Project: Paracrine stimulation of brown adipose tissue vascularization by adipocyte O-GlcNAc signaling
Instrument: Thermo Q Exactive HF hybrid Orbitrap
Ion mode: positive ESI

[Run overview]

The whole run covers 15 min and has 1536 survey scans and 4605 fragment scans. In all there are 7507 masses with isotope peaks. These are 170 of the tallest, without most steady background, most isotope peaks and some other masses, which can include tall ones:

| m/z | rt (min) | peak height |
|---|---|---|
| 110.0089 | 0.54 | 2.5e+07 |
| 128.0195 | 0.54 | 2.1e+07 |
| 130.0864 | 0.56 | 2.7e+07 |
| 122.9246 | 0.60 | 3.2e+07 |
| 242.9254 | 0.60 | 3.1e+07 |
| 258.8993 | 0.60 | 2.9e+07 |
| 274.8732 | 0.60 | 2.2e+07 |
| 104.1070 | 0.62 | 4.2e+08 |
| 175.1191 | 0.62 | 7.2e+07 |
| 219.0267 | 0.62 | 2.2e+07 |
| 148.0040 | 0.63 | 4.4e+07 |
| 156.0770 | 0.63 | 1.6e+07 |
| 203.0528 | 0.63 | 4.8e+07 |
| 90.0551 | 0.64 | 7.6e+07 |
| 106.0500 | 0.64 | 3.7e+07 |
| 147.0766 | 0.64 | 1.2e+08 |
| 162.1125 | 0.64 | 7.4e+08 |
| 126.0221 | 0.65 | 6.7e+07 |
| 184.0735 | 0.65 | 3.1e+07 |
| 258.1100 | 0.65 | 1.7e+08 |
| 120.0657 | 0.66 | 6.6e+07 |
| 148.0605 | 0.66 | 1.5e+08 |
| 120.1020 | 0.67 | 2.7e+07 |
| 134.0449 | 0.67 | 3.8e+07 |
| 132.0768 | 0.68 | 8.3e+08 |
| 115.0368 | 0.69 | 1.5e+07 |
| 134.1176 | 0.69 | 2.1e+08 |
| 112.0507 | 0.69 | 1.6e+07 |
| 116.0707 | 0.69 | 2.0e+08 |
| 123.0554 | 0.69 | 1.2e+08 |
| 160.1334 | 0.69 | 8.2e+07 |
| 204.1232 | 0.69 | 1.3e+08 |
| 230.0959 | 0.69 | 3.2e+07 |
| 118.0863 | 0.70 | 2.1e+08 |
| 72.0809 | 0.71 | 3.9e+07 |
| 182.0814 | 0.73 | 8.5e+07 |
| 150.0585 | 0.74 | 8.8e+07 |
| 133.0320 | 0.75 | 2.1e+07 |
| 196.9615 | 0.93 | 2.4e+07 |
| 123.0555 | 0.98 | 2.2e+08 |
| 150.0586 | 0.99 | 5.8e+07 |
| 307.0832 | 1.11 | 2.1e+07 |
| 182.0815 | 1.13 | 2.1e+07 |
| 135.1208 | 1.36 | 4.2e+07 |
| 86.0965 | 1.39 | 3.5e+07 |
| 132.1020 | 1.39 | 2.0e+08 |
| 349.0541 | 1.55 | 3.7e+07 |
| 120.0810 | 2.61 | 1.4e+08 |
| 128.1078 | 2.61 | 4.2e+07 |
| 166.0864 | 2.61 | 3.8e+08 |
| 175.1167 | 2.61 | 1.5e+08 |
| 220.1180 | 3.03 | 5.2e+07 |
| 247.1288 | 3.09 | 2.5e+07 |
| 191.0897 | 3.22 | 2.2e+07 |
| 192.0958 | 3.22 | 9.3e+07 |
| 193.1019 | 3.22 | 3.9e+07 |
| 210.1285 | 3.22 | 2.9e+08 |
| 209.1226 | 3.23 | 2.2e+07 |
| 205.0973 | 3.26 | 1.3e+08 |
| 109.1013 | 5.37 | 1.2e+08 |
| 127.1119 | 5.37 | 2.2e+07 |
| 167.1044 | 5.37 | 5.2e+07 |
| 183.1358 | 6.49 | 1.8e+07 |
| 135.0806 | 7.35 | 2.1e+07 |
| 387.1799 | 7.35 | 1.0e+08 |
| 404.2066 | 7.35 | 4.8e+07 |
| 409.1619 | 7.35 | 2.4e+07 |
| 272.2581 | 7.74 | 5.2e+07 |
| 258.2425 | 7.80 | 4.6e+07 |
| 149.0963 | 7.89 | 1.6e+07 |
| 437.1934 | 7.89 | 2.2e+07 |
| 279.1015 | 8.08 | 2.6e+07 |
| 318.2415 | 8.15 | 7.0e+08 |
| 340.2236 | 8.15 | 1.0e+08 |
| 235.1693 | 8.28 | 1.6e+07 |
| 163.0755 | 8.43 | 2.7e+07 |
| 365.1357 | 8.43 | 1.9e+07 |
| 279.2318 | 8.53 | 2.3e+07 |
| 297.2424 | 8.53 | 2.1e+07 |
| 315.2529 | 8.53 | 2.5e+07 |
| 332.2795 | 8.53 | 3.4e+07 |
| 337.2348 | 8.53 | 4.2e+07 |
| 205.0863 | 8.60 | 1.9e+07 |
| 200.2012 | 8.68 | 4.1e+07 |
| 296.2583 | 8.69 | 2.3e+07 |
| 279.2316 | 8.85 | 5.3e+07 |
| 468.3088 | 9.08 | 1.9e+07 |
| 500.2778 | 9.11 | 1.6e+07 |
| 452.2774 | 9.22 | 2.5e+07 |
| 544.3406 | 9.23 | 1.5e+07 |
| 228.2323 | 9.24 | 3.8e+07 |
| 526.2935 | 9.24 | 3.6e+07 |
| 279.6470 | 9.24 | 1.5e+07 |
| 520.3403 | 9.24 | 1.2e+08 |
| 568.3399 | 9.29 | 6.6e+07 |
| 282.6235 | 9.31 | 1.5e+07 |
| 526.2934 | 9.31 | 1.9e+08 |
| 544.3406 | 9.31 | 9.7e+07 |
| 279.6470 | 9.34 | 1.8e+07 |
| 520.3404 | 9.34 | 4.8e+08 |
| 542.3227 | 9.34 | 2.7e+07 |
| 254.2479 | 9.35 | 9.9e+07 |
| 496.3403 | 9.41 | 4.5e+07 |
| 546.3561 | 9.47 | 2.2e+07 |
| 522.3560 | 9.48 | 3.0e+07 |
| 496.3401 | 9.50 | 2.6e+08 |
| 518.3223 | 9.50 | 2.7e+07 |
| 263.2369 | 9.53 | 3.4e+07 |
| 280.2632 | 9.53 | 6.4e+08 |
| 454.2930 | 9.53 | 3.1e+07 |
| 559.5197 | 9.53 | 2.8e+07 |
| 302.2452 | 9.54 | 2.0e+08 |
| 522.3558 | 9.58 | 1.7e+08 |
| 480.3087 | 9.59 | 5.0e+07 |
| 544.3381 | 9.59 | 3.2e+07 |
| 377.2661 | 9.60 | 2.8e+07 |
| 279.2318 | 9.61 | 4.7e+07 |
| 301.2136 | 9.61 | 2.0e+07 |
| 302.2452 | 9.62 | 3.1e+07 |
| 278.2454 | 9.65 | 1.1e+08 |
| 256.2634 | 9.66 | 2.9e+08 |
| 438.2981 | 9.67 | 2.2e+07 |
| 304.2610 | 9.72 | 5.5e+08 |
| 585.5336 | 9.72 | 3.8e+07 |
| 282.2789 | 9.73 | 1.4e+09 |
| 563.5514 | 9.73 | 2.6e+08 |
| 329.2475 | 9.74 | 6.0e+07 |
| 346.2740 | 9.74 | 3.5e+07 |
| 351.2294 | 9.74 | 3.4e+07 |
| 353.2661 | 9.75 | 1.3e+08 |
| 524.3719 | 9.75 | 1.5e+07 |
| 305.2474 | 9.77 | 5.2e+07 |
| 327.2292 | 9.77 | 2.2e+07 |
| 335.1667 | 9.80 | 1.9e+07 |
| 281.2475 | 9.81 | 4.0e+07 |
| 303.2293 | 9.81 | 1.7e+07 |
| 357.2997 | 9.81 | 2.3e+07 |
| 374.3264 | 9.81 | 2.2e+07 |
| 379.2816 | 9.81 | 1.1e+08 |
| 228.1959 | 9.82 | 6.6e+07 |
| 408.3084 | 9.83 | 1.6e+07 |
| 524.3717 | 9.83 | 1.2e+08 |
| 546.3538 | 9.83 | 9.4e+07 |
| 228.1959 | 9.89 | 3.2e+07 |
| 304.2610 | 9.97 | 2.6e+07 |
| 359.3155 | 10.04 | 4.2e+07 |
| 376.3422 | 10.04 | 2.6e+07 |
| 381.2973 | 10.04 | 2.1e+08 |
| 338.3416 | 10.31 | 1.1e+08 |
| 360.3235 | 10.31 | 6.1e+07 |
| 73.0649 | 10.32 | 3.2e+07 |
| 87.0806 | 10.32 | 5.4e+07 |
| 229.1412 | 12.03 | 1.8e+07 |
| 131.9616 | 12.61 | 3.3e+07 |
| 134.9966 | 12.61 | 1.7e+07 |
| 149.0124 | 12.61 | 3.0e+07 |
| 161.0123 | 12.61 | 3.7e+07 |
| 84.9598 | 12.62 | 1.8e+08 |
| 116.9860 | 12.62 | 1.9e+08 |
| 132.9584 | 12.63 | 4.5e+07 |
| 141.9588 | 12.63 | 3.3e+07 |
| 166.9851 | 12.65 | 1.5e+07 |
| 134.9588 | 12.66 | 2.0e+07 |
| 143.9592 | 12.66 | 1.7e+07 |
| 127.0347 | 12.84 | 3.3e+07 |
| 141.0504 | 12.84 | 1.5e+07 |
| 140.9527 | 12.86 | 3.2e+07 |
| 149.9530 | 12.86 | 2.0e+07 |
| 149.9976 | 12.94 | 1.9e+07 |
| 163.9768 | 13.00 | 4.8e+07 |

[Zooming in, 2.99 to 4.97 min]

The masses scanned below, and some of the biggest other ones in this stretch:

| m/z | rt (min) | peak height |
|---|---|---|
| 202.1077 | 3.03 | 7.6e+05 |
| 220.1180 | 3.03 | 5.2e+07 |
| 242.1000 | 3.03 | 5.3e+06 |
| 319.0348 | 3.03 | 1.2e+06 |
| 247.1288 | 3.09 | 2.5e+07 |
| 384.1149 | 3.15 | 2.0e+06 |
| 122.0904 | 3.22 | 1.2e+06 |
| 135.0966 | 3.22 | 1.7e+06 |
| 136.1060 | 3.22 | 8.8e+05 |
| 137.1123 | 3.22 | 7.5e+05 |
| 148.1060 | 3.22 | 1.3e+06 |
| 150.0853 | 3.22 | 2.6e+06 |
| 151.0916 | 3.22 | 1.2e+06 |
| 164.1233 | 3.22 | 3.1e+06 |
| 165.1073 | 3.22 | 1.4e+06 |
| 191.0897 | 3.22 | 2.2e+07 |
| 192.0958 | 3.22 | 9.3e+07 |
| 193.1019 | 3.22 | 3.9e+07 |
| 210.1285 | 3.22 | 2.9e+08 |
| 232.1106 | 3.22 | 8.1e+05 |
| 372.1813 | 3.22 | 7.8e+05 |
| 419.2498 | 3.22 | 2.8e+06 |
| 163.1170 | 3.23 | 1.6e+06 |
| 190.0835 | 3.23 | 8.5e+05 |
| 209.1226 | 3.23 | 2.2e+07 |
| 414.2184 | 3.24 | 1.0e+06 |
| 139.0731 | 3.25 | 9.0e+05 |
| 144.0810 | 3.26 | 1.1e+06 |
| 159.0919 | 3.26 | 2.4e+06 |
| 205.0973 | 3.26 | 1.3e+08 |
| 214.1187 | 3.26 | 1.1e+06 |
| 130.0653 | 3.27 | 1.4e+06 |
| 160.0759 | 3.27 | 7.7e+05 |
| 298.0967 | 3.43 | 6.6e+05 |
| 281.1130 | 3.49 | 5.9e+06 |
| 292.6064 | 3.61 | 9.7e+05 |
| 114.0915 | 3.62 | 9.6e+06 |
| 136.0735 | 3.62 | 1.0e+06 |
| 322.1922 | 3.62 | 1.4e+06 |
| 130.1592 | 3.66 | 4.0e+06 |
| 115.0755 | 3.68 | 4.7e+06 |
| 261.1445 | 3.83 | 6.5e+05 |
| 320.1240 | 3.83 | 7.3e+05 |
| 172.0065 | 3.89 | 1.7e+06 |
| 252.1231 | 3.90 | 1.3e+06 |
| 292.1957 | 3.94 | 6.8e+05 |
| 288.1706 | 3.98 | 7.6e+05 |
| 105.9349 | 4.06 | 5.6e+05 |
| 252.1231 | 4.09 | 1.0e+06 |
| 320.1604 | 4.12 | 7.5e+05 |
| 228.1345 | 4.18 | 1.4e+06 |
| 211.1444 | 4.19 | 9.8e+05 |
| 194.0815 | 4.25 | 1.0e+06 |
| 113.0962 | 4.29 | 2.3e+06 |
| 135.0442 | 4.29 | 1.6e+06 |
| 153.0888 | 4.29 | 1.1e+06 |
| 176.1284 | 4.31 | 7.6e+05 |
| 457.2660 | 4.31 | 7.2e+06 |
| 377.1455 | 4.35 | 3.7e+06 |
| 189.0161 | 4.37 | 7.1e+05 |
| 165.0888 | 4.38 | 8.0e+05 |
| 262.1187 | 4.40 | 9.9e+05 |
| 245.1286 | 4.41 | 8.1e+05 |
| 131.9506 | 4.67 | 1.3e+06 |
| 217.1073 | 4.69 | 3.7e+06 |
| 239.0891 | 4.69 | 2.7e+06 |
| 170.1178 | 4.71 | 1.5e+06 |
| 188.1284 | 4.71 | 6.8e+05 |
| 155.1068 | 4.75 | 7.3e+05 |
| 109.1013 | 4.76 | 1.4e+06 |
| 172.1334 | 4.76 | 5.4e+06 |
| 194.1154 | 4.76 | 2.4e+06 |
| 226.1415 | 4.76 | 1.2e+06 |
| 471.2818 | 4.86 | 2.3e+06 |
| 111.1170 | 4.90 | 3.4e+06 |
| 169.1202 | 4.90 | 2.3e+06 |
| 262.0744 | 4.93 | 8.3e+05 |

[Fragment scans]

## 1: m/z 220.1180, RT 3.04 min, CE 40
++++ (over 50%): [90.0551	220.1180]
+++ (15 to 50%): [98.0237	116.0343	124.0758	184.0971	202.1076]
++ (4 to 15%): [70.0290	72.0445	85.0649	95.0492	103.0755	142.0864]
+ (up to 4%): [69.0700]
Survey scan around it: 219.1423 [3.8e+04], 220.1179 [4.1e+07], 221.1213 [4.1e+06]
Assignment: [M+H]+, C9H17NO5, C(C)(C)(CO)C(O)C(=O)NCCC(=O)O, pantothenic acid [level 2] Regioisomers cannot be ruled out by MS2. Belongs to Organooxygen compounds.
Assigned peaks:
69.0700: C5H9+
70.0290: C3H4NO+
72.0445: C3H6NO+
85.0649: C5H9O+
90.0551: C3H8NO2+
95.0492: C6H7O+
98.0237: C4H4NO2+
103.0755: C5H11O2+ from *C(O)C(C)(C)CO
116.0343: C4H6NO3+ from *C(=O)NCCC(=O)O
124.0758: C7H10NO+
142.0864: C7H12NO2+
184.0971: C9H14NO3+
202.1076: C9H16NO4+
220.1180: precursor

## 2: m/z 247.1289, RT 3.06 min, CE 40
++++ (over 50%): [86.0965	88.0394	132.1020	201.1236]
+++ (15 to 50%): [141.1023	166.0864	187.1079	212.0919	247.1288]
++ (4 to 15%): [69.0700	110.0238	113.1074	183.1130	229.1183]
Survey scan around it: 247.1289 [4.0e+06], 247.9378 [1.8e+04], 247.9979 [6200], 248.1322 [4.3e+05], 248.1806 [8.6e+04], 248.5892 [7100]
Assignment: Likely formula C10H18N2O5 ([M+H]+, ion C10H19N2O5+). Likely class: Carboxylic acids and derivatives.
Ranked candidates for C10H18N2O5 [M+H]+:
Asp-Ile, CCC(C)C(NC(=O)C(N)CC(=O)O)C(=O)O 23%
aspartylleucine, CC(C)CC(NC(=O)C(N)CC(=O)O)C(=O)O 15%
other 62%
Assigned peaks:
69.0700: C5H9+
86.0965: C5H12N+
88.0394: C3H6NO2+
110.0238: C5H4NO2+
113.1074: C6H13N2+
132.1020: C6H14NO2+
141.1023: C7H13N2O+
166.0864: C9H12NO2+
183.1130: C9H15N2O2+
187.1079: C8H15N2O3+
201.1236: C9H17N2O3+
212.0919: C10H14NO4+
229.1183: C10H17N2O4+
247.1288: precursor

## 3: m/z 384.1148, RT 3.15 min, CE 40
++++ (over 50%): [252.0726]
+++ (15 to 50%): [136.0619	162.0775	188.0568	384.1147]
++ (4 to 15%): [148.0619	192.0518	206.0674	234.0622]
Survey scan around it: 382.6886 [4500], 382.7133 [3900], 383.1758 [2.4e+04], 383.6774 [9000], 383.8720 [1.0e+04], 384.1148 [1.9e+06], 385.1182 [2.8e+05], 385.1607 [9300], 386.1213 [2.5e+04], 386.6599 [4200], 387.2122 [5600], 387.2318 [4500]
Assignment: Putatively S-N6-succinyladenosine (C14H17N5O8, [M+H]+): O=C(O)CC(Nc1ncnc2c1ncn2C1OC(CO)C(O)C1O)C(=O)O.
Assigned peaks:
136.0619: C5H6N5+ protonated adenine
148.0619: C6H6N5+
162.0775: C7H8N5+
188.0568: C8H6N5O+
192.0518: C7H6N5O2+
206.0674: C8H8N5O2+
252.0726: C9H10N5O4+ from *n1cnc2c(NC(CC(=O)O)C(=O)O)ncnc21
384.1147: precursor

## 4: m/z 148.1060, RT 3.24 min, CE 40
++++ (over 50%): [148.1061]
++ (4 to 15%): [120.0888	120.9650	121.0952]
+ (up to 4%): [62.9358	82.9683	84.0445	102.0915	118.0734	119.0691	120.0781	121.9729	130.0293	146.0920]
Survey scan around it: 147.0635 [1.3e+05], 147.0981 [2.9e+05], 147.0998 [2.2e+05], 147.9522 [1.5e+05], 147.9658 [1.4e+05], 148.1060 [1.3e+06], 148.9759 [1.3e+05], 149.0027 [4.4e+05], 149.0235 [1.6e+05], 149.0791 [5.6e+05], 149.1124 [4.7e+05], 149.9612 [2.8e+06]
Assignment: Neutral losses: HCN to 121.0952.

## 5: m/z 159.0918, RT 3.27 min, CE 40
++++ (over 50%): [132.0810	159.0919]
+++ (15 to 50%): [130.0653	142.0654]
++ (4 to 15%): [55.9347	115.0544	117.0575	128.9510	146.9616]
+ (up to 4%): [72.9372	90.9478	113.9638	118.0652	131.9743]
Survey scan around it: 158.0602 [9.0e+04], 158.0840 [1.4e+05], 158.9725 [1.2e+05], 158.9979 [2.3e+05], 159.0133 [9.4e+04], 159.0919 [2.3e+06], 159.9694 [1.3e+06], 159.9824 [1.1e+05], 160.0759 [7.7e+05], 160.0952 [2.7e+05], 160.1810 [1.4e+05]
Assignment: Likely formula C10H10N2 ([M+H]+, ion C10H11N2+).
Ranked candidates for C10H10N2 [M+H]+:
1,2,3,4-tetrahydropyrrolo[2,3-b]indole, c1ccc2c3c([nH]c2c1)NCC3 15%
other 85%
Assigned peaks:
115.0544: C9H7+
117.0575: C8H7N+•
130.0653: C9H8N+
132.0810: C9H10N+
142.0654: C10H8N+
159.0919: precursor

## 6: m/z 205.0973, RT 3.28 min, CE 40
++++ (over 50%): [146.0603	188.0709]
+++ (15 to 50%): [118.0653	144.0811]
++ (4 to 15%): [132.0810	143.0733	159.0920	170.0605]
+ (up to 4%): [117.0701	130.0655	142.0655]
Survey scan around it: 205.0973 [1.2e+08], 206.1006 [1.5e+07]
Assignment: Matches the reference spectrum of Tryptophan. Formula C11H12N2O2, ion [M+H]+, structure NC(Cc1c[nH]c2ccccc12)C(=O)O. Ambiguous: O=C(O)CNCc1c[nH]c2ccccc12 fits too.
Assigned peaks:
117.0701: C9H9+
118.0653: C8H8N+
130.0655: C9H8N+
132.0810: C9H10N+
142.0655: C10H8N+
144.0811: C10H10N+
146.0603: C9H8NO+
159.0920: C10H11N2+
170.0605: C11H8NO+
188.0709: C11H10NO2+

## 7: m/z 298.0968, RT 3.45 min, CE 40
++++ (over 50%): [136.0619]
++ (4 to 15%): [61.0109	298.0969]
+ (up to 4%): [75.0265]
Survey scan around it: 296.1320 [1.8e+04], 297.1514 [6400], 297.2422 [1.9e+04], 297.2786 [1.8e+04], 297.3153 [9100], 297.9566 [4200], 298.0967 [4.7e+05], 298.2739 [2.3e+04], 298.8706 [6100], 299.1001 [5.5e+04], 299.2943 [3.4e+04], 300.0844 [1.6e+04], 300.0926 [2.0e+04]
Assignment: [M+H]+, C11H15N5O3S, CSCC1OC(n2cnc3c(N)ncnc32)C(O)C1O, 5'-methylthioadenosine [level 2].
Assigned peaks:
61.0109: C2H5S+
75.0265: C3H7S+
136.0619: C5H6N5+ protonated adenine
298.0969: precursor

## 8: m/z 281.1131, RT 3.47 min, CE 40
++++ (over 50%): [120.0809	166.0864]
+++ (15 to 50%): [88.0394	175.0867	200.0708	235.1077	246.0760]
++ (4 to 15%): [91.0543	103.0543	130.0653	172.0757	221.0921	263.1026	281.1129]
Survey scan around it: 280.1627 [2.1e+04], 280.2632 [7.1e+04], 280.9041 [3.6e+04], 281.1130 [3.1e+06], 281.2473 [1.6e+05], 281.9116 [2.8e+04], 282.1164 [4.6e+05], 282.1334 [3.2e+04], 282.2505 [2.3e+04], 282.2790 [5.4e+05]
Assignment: Neutral formula C13H16N2O5 ([M+H]+); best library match Asp-Phe, SMILES NC(CC(=O)O)C(=O)NC(Cc1ccccc1)C(=O)O.
Assigned peaks:
88.0394: C3H6NO2+
91.0543: C7H7+ benzyl/tropylium
103.0543: C8H7+
120.0809: C8H10N+ phenylalanine immonium
130.0653: C9H8N+
166.0864: C9H12NO2+ from *NC(Cc1ccccc1)C(=O)O
172.0757: C11H10NO+
175.0867: C10H11N2O+
200.0708: C12H10NO2+
221.0921: C11H13N2O3+ from *C(N)C(=O)NC(Cc1ccccc1)C(=O)O
235.1077: C12H15N2O3+
246.0760: C13H12NO4+
263.1026: C13H15N2O4+
281.1129: precursor

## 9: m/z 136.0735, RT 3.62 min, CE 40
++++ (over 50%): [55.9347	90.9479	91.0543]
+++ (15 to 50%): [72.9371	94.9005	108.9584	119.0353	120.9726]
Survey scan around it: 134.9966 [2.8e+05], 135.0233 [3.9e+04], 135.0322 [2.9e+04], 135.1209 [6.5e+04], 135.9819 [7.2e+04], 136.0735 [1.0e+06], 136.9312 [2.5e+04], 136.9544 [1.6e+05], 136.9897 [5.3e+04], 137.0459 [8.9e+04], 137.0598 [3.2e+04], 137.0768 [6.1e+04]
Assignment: The ion is C6H11NNaO+. Another ion of the same compound would help confirm this.

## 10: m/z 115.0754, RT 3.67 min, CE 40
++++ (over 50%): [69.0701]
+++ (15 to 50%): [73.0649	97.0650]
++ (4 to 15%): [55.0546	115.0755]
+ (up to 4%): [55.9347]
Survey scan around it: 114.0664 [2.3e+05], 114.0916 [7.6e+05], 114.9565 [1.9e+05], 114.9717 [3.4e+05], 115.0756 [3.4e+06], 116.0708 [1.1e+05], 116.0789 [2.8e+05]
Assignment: Likely formula C6H10O2 ([M+H]+, ion C6H11O2+).
Assigned peaks:
55.0546: C4H7+
69.0701: C5H9+
73.0649: C4H9O+
97.0650: C6H9O+
115.0755: precursor

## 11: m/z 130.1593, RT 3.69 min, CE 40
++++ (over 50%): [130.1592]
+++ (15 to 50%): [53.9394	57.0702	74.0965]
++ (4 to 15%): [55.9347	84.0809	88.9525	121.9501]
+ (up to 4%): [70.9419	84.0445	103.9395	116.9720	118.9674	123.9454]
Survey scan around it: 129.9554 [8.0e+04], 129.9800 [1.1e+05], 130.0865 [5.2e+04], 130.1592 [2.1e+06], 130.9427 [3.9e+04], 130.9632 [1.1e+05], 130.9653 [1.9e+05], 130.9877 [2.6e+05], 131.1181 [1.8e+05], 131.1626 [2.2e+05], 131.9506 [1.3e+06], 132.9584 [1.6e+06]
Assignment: The ion is C8H20N+. Likely class: Organonitrogen compounds.
Assigned peaks:
57.0702: C4H9+
74.0965: C4H12N+
130.1592: precursor

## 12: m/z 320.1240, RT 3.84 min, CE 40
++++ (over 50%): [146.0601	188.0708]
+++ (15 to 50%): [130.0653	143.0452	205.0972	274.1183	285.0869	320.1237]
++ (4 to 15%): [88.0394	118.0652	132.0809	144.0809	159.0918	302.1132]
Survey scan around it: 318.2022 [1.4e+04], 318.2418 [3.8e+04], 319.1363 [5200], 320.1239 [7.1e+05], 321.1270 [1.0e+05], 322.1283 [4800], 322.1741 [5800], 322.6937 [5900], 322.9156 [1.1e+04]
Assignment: Tentatively aspartyltryptophan, NC(CC(=O)O)C(=O)NC(Cc1c[nH]c2ccccc12)C(=O)O or a related isomer (C15H17N3O5, [M+H]+). Likely class: Carboxylic acids and derivatives.
Assigned peaks:
88.0394: C3H6NO2+
118.0652: C8H8N+
130.0653: C9H8N+
132.0809: C9H10N+
143.0452: C5H7N2O3+
144.0809: C10H10N+
146.0601: C9H8NO+
159.0918: C10H11N2+
188.0708: C11H10NO2+
205.0972: C11H13N2O2+
274.1183: C14H16N3O3+
285.0869: C15H13N2O4+
302.1132: C15H16N3O4+
320.1237: precursor

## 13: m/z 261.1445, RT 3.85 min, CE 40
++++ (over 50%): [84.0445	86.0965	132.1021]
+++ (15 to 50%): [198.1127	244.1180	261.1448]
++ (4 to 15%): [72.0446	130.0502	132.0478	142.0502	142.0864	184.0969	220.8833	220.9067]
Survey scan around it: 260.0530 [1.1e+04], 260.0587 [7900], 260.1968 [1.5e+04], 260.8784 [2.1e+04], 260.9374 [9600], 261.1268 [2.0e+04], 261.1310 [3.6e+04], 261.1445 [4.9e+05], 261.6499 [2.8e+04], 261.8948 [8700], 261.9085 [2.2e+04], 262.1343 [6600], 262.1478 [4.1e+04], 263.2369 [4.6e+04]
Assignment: [M+H]+, C11H20N2O5, CC(C)CC(N=C(O)CCC(N)C(=O)O)C(=O)O, gamma-Glutamylleucine [level 2] Regioisomers cannot be ruled out by MS2. (Organic acids and derivatives / Carboxylic acids and derivatives).
Assigned peaks:
84.0445: C4H6NO+
86.0965: C5H12N+
130.0502: C5H8NO3+
132.1021: C6H14NO2+
142.0502: C6H8NO3+
198.1127: C10H16NO3+
244.1180: C11H18NO5+
261.1448: precursor

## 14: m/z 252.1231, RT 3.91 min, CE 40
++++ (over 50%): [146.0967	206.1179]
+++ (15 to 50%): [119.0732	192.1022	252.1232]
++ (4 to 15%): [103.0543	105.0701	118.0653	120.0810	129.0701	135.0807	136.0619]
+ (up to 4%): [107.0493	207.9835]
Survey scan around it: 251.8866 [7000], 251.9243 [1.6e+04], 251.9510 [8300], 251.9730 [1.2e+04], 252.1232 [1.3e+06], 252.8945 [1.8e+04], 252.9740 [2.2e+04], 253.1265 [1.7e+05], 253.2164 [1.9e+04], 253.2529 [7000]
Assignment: Likely formula C13H17NO4 ([M+H]+, ion C13H18NO4+). Likely class: Carboxylic acids and derivatives.
Ranked candidates for C13H17NO4 [M+H]+:
COC(=O)C(C)NC(Cc1ccccc1)C(=O)O (in silico) 10%
1-methyl hydrogen 3-phenyl-2(s),2'(s)-iminodipropionate, COC(=O)C(Cc1ccccc1)NC(C)C(=O)O 8%
CC(CC(=O)O)NC(Cc1ccccc1)C(=O)O (in silico) 4%
other 78%
Assigned peaks:
103.0543: C8H7+
105.0701: C8H9+
118.0653: C8H8N+
119.0732: C8H9N+•
120.0810: C8H10N+
129.0701: C10H9+
135.0807: C9H11O+
146.0967: C10H12N+
192.1022: C11H14NO2+
206.1179: C12H16NO2+
252.1232: precursor

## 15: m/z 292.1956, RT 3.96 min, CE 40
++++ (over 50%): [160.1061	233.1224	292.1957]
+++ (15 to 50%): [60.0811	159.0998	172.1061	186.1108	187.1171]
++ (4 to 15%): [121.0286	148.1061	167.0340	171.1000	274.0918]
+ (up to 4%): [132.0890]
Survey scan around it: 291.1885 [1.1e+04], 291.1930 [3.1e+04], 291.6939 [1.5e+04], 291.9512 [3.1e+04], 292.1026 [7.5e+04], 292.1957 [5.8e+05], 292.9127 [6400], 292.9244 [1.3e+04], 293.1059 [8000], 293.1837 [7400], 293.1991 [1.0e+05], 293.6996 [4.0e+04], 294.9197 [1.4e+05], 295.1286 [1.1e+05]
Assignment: Neutral losses: C3H9N to 233.1224.

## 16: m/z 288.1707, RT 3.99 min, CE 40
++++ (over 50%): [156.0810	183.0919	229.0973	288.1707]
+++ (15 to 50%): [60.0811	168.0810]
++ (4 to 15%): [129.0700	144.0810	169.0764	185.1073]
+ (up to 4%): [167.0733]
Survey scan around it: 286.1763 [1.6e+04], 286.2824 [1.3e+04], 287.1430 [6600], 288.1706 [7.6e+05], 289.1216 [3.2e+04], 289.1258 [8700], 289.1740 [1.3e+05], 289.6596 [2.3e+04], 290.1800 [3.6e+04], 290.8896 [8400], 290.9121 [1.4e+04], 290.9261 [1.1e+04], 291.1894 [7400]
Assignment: Tentative composition C16H22N3O2+.
Assigned peaks:
60.0811: C3H10N+
129.0700: C10H9+
144.0810: C10H10N+
156.0810: C11H10N+
168.0810: C12H10N+
169.0764: C11H9N2+
183.0919: C12H11N2+
185.1073: C12H13N2+
229.0973: C13H13N2O2+
288.1707: precursor

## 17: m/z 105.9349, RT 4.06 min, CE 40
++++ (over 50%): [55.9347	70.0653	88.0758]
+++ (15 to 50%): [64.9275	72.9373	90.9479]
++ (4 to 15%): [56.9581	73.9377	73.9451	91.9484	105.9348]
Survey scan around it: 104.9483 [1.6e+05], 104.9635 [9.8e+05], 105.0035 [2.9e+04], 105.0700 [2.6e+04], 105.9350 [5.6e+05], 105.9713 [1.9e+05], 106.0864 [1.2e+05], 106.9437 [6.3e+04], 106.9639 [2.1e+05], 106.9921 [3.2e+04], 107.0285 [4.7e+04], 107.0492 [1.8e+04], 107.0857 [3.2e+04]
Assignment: Likely inorganic or metal-containing ion.

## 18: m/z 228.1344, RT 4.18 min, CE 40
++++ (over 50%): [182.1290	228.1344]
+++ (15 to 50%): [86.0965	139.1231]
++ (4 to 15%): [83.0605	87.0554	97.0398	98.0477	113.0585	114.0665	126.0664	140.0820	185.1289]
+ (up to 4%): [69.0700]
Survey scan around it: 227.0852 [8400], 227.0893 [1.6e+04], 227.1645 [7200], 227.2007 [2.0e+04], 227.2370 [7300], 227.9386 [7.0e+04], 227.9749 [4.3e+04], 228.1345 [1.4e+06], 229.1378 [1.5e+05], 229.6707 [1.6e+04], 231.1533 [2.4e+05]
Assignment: Likely formula C10H17N3O3 ([M+H]+, ion C10H18N3O3+). Likely class: Carboxylic acids and derivatives.
Assigned peaks:
69.0700: C5H9+
83.0605: C4H7N2+
86.0965: C5H12N+
87.0554: C3H7N2O+
97.0398: C4H5N2O+
114.0665: C4H8N3O+
126.0664: C5H8N3O+
139.1231: C8H15N2+
140.0820: C6H10N3O+
182.1290: C9H16N3O+
185.1289: C9H17N2O2+
228.1344: precursor

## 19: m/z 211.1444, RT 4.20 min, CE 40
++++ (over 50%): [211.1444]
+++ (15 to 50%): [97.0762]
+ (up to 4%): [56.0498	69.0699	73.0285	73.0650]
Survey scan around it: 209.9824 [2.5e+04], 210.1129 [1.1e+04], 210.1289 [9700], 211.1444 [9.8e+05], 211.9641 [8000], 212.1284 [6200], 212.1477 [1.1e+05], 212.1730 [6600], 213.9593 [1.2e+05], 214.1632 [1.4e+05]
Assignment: The ion is C11H19N2O2+.
Assigned peaks:
73.0285: C3H5O2+
97.0762: C5H9N2+
211.1444: precursor

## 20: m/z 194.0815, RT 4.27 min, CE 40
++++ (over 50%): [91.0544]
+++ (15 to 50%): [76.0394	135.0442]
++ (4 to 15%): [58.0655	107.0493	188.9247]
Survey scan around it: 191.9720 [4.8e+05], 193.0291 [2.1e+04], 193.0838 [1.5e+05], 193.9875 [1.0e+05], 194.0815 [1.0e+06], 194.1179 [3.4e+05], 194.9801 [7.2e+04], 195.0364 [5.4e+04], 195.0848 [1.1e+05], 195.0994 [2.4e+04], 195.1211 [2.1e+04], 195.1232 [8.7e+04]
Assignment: C10H11NO3, seen as [M+H]+; assigned to Phenylacetylglycine, O=C(O)CNC(=O)Cc1ccccc1. Likely class: Carboxylic acids and derivatives.
Ranked candidates for C10H11NO3 [M+H]+:
Phenylacetylglycine, O=C(O)CNC(=O)Cc1ccccc1 92%
other 8%
Assigned peaks:
58.0655: C3H8N+
76.0394: C2H6NO2+
91.0544: C7H7+ benzyl/tropylium
107.0493: C7H7O+
135.0442: C8H7O2+

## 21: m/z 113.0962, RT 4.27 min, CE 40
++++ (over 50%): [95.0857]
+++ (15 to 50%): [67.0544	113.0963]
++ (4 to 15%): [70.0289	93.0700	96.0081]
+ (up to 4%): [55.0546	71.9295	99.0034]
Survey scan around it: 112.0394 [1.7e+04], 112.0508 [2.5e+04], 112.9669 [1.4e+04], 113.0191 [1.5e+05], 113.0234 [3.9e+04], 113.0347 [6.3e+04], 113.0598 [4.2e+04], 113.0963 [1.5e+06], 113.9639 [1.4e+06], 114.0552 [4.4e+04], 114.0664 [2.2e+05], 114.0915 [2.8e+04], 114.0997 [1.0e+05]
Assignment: Likely formula C7H12O ([M+H]+, ion C7H13O+). Likely class: Organooxygen compounds.
Ranked candidates for C7H12O [M+H]+:
2-methylcyclohexanone, CC1CCCCC1=O 50%
other 50%
Assigned peaks:
67.0544: C5H7+
95.0857: C7H11+
113.0963: precursor

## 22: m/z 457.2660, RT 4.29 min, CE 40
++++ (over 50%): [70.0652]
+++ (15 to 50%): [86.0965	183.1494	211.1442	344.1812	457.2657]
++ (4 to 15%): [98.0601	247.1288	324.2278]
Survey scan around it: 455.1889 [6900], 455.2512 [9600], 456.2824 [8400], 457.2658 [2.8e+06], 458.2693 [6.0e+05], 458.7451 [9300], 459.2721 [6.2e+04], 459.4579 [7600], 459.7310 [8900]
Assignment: Likely formula C21H36N4O7 ([M+H]+, ion C21H37N4O7+).
Assigned peaks:
70.0652: C4H8N+
86.0965: C5H12N+
98.0601: C5H8NO+
183.1494: C10H19N2O+
211.1442: C11H19N2O2+
247.1288: C10H19N2O5+
324.2278: C17H30N3O3+
344.1812: C15H26N3O6+
457.2657: precursor

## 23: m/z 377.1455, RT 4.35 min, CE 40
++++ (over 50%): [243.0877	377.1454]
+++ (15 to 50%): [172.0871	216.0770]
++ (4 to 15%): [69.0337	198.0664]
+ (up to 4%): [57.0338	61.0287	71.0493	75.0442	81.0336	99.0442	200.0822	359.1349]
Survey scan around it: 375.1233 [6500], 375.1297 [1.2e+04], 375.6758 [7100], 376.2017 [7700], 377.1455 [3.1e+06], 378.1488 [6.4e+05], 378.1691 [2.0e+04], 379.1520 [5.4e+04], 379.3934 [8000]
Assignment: [M+H]+ of Riboflavin (C17H20N4O6); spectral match. Cc1cc2nc3c(=O)[nH]c(=O)nc-3n(CC(O)C(O)C(O)CO)c2cc1C.
Assigned peaks:
57.0338: C3H5O+
61.0287: C2H5O2+
69.0337: C4H5O+
71.0493: C4H7O+
75.0442: C3H7O2+
81.0336: C5H5O+
99.0442: C5H7O2+
172.0871: C10H10N3+
198.0664: C11H8N3O+
200.0822: C11H10N3O+
216.0770: C11H10N3O2+
359.1349: C17H19N4O5+
377.1454: precursor

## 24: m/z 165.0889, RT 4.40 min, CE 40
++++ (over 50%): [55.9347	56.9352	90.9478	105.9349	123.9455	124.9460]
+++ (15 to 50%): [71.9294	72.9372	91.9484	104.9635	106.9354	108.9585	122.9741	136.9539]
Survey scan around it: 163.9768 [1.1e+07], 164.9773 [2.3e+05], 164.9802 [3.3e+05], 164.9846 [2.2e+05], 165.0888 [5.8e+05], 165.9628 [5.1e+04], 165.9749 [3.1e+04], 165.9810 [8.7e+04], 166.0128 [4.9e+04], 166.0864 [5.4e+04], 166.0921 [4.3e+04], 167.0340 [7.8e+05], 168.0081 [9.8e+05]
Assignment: Tentative composition C8H14NaO2+. Another ion of the same compound would help confirm this. Some main peaks are unassigned, so the spectrum may be mixed. The spectrum may be mixed.

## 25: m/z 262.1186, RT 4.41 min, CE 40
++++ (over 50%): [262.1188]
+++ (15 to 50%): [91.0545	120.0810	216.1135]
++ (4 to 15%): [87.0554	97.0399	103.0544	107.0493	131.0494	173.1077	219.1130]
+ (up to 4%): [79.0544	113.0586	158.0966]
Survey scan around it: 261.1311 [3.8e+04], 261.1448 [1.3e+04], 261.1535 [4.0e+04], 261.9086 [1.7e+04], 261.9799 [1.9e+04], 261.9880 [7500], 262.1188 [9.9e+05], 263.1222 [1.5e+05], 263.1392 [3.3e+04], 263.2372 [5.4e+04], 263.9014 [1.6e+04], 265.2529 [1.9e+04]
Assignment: Likely formula C13H15N3O3 ([M+H]+, ion C13H16N3O3+). Likely class: Carboxylic acids and derivatives.
Assigned peaks:
79.0544: C6H7+
87.0554: C3H7N2O+
91.0545: C7H7+
97.0399: C4H5N2O+
103.0544: C8H7+
107.0493: C7H7O+
120.0810: C8H10N+
131.0494: C9H7O+
158.0966: C11H12N+
173.1077: C11H13N2+
216.1135: C12H14N3O+
219.1130: C12H15N2O2+
262.1188: precursor

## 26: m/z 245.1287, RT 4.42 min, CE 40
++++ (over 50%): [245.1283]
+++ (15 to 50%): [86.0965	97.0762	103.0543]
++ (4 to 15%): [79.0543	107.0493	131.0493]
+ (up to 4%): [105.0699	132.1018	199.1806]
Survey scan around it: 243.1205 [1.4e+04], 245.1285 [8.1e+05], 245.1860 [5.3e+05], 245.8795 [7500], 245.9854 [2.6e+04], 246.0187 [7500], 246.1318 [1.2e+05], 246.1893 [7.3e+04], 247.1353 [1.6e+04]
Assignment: The ion is C14H17N2O2+.
Assigned peaks:
79.0543: C6H7+
86.0965: C5H12N+
97.0762: C5H9N2+
103.0543: C8H7+
107.0493: C7H7O+
131.0493: C9H7O+
245.1283: precursor

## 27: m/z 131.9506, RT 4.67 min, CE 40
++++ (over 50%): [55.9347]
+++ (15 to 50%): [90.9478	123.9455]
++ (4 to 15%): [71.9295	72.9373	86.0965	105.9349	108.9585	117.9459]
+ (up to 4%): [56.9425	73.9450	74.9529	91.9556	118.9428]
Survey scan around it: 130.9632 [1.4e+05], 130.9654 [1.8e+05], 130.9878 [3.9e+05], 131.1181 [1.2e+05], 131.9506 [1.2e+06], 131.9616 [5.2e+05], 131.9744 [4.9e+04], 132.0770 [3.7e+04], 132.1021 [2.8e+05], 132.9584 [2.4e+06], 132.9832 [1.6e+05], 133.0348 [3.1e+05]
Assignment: Likely inorganic or metal-containing ion.

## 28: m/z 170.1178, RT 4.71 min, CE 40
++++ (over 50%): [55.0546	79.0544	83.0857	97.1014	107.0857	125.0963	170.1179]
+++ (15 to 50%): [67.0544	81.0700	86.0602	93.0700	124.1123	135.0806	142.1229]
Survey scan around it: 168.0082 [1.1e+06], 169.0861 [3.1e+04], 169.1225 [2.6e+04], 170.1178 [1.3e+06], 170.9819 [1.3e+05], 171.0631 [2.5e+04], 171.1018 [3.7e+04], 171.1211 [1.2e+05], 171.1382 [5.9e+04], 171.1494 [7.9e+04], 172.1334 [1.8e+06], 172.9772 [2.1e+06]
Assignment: The ion is C9H16NO2+.
Assigned peaks:
55.0546: C4H7+
67.0544: C5H7+
79.0544: C6H7+
81.0700: C6H9+
83.0857: C6H11+
86.0602: C4H8NO+
93.0700: C7H9+
97.1014: C7H13+
107.0857: C8H11+
124.1123: C8H14N+
125.0963: C8H13O+
135.0806: C9H11O+
142.1229: C8H16NO+
170.1179: precursor

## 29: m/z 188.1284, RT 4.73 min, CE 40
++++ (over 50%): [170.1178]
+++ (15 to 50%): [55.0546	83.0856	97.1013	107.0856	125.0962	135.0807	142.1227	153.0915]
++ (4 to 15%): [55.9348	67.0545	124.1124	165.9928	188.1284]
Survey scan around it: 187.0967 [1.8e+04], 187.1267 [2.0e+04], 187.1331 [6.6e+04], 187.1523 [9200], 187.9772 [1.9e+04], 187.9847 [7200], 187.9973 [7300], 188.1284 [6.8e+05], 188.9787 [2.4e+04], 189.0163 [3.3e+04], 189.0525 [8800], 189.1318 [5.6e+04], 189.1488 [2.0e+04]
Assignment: [M+H]+ of C9H17NO3; best candidate, uncertain: 9-amino-9-oxononanoic acid, NC(=O)CCCCCCCC(=O)O.
Ranked candidates for C9H17NO3 [M+H]+:
9-amino-9-oxononanoic acid, NC(=O)CCCCCCCC(=O)O 51%
8-amino-7-oxononanoic acid, CC(N)C(=O)CCCCCC(=O)O 7%
8-amino-2-methyl-8-oxooctanoic acid, CC(CCCCCC(N)=O)C(=O)O 5%
other 37%
Assigned peaks:
55.0546: C4H7+
67.0545: C5H7+
83.0856: C6H11+
97.1013: C7H13+
107.0856: C8H11+
124.1124: C8H14N+
125.0962: C8H13O+
135.0807: C9H11O+
142.1227: C8H16NO+
153.0915: C9H13O2+
170.1178: C9H16NO2+
188.1284: precursor

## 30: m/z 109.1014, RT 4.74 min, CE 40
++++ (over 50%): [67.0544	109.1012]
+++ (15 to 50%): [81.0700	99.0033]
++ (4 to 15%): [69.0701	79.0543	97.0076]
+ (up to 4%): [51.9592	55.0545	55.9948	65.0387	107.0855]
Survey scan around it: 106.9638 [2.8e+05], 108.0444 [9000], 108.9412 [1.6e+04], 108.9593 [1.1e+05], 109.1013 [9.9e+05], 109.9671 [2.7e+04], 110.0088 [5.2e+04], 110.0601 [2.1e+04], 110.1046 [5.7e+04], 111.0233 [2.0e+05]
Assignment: The ion is C8H13+.
Assigned peaks:
67.0544: C5H7+
69.0701: C5H9+
79.0543: C6H7+
81.0700: C6H9+
109.1012: precursor

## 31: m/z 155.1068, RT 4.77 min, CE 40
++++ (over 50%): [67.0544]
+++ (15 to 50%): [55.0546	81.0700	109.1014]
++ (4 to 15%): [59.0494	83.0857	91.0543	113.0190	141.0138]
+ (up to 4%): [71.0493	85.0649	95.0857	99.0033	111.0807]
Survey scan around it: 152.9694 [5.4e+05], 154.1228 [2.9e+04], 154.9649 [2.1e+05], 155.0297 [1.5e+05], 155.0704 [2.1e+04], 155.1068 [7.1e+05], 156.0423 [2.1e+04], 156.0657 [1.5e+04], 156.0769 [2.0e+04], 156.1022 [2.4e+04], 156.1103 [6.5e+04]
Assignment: Likely formula C9H14O2 ([M+H]+, ion C9H15O2+).
Assigned peaks:
55.0546: C4H7+
59.0494: C3H7O+
67.0544: C5H7+
81.0700: C6H9+
83.0857: C6H11+
91.0543: C7H7+
109.1014: C8H13+

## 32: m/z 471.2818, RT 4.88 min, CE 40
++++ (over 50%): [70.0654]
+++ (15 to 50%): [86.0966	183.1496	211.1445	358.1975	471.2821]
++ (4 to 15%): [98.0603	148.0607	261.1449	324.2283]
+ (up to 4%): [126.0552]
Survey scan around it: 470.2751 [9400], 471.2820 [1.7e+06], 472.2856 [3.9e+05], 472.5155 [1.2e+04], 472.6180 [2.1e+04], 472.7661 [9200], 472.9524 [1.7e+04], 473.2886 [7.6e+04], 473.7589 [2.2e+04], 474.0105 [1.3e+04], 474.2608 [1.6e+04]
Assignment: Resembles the [M+H]+ spectrum of diprotin A (CCC(C)C(N)C(=O)N1CCCC1C(=O)NC(C(=O)O)C(C)CC, m/z 342.2387); the precursor differs by +C5H7NO3. Formula C22H38N4O7, [M+H]+. Most simply a glutamyl residue added, position undetermined.
Assigned peaks:
70.0654: C4H8N+
86.0966: C5H12N+
98.0603: C5H8NO+
126.0552: C6H8NO2+
183.1496: C10H19N2O+
211.1445: C11H19N2O2+
261.1449: C11H21N2O5+
358.1975: C16H28N3O6+
471.2821: precursor

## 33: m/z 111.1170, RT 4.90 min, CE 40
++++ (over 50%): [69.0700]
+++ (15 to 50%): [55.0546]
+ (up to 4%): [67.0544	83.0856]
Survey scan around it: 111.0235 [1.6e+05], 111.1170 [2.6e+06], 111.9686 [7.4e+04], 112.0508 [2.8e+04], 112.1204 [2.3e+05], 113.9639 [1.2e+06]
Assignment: The ion is C8H15+.
Assigned peaks:
55.0546: C4H7+
69.0700: C5H9+

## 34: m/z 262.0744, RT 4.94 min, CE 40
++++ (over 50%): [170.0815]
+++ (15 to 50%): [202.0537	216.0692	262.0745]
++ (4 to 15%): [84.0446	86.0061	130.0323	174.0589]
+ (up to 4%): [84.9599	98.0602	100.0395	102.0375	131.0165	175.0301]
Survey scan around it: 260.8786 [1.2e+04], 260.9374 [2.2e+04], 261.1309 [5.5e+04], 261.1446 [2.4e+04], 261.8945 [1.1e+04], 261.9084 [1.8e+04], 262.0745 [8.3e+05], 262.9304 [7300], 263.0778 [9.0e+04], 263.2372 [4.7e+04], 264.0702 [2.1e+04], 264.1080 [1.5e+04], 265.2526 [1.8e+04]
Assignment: Tentative composition C10H16NO5S+.
Assigned peaks:
84.0446: C4H6NO+
86.0061: C3H4NS+
130.0323: C5H8NOS+
170.0815: C8H12NO3+
174.0589: C7H12NO2S+
202.0537: C8H12NO3S+
216.0692: C9H14NO3S+
262.0745: precursor

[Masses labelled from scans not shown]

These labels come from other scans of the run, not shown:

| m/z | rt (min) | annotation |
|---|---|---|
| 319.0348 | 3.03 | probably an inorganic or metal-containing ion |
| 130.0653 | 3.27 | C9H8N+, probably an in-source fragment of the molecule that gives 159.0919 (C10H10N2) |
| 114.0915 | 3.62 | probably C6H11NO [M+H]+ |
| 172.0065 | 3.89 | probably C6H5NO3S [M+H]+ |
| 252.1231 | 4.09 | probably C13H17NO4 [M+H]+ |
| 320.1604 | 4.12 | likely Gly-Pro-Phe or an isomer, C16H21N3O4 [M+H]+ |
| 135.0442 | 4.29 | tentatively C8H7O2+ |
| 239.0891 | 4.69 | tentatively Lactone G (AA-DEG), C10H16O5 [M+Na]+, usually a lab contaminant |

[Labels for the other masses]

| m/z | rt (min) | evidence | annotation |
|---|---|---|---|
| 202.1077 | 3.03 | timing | probably [M+H-H2O]+ of the molecule that gives 220.1180 (putatively pantothenic acid) |
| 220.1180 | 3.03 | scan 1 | putatively pantothenic acid, C9H17NO5 [M+H]+ |
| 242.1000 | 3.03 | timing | probably [M+Na]+ of the molecule that gives 220.1180 (putatively pantothenic acid) |
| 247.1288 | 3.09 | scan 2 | probably C10H18N2O5 [M+H]+ |
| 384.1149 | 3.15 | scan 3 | putatively S-N6-succinyladenosine, C14H17N5O8 [M+H]+ |
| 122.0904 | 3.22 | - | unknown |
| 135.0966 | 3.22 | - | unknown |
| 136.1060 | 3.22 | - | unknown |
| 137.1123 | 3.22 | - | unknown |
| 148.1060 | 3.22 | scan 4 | unknown |
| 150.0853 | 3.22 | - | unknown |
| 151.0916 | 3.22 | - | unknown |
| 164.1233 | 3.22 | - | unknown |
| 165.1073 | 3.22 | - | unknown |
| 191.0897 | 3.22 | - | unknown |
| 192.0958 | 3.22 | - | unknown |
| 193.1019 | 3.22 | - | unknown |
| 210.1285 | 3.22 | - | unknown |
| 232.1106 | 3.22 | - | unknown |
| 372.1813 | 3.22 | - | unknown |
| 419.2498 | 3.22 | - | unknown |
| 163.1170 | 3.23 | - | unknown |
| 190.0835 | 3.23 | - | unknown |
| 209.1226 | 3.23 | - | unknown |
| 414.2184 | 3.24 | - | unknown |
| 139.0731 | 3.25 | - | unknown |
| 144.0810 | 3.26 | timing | probably an in-source fragment of the molecule that gives 205.0973 (putatively Tryptophan or an isomer) |
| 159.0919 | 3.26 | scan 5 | probably C10H10N2 [M+H]+ |
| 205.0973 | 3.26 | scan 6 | putatively Tryptophan or an isomer, C11H12N2O2 [M+H]+ |
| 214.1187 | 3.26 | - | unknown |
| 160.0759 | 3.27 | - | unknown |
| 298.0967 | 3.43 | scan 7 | putatively 5'-methylthioadenosine, C11H15N5O3S [M+H]+ |
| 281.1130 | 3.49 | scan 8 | putatively Asp-Phe, C13H16N2O5 [M+H]+ |
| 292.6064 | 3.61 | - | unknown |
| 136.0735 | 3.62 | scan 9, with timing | probably [M+Na]+ of the molecule that gives 114.0915 (C6H11NO) |
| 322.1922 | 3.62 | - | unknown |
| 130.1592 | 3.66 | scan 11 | C8H20N+ |
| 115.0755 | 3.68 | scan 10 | probably C6H10O2 [M+H]+ |
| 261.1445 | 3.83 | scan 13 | putatively gamma-Glutamylleucine or an isomer, C11H20N2O5 [M+H]+ |
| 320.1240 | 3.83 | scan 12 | tentatively aspartyltryptophan or an isomer, C15H17N3O5 [M+H]+ |
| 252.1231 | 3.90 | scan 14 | probably C13H17NO4 [M+H]+ |
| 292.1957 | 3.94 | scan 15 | unknown |
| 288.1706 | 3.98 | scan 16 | tentatively C16H22N3O2+ |
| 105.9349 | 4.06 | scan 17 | probably an inorganic or metal-containing ion |
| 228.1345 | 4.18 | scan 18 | probably C10H17N3O3 [M+H]+ |
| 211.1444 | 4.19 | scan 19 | C11H19N2O2+ |
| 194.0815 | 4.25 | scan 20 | Phenylacetylglycine, C10H11NO3 [M+H]+ |
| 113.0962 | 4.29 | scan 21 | probably C7H12O [M+H]+ |
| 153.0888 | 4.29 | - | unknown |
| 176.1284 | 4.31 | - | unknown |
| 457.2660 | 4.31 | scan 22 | probably C21H36N4O7 [M+H]+ |
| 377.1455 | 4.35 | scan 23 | putatively Riboflavin, C17H20N4O6 [M+H]+ |
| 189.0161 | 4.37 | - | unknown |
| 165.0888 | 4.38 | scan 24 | tentatively C8H14NaO2+ (the spectrum may be mixed) |
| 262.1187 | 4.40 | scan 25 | probably C13H15N3O3 [M+H]+ |
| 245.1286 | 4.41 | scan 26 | C14H17N2O2+ |
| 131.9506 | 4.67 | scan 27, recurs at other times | probably an inorganic or metal-containing ion (perhaps background, or a peak's tail) |
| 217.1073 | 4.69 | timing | probably [M+H]+ of the molecule that gives 239.0891 (tentatively Lactone G (AA-DEG)), usually a lab contaminant |
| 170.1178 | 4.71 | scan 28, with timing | probably [M+H-H2O]+ of the molecule that gives 188.1284 (tentatively 9-amino-9-oxononanoic acid) |
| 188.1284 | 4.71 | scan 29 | tentatively 9-amino-9-oxononanoic acid, C9H17NO3 [M+H]+ |
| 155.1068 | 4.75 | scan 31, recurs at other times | probably C9H14O2 [M+H]+ (perhaps background, or a peak's tail) |
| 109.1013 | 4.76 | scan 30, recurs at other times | C8H13+ (perhaps background, or a peak's tail) |
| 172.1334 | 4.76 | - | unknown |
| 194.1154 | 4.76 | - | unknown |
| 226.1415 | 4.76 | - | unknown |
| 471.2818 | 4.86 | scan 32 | probably C22H38N4O7 [M+H]+ |
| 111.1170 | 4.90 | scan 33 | C8H15+ |
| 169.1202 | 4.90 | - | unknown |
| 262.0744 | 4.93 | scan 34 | tentatively C10H16NO5S+ |

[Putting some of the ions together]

- At 3.03 min, 3 masses probably come from one molecule, putatively pantothenic acid (C9H17NO5): 220.1180 [M+H]+, 242.1000 [M+Na]+ and 202.1077 [M+H-H2O]+.
- At 3.26 min, 2 masses probably come from one molecule, putatively Tryptophan or an isomer (C11H12N2O2): 205.0973 [M+H]+ and 144.0810 fragment.
- At 3.26 min, 2 masses probably come from one molecule, C10H10N2: 159.0919 [M+H]+ and 130.0653 fragment.
- At 3.62 min, 2 masses probably come from one molecule, C6H11NO: 114.0915 [M+H]+ and 136.0735 [M+Na]+.
- At 4.69 min, 2 masses probably come from one molecule, tentatively Lactone G (AA-DEG) (C10H16O5), usually a lab contaminant: 239.0891 [M+Na]+ and 217.1073 [M+H]+.
- At 4.71 min, 2 masses probably come from one molecule, tentatively 9-amino-9-oxononanoic acid (C9H17NO3): 188.1284 [M+H]+ and 170.1178 [M+H-H2O]+.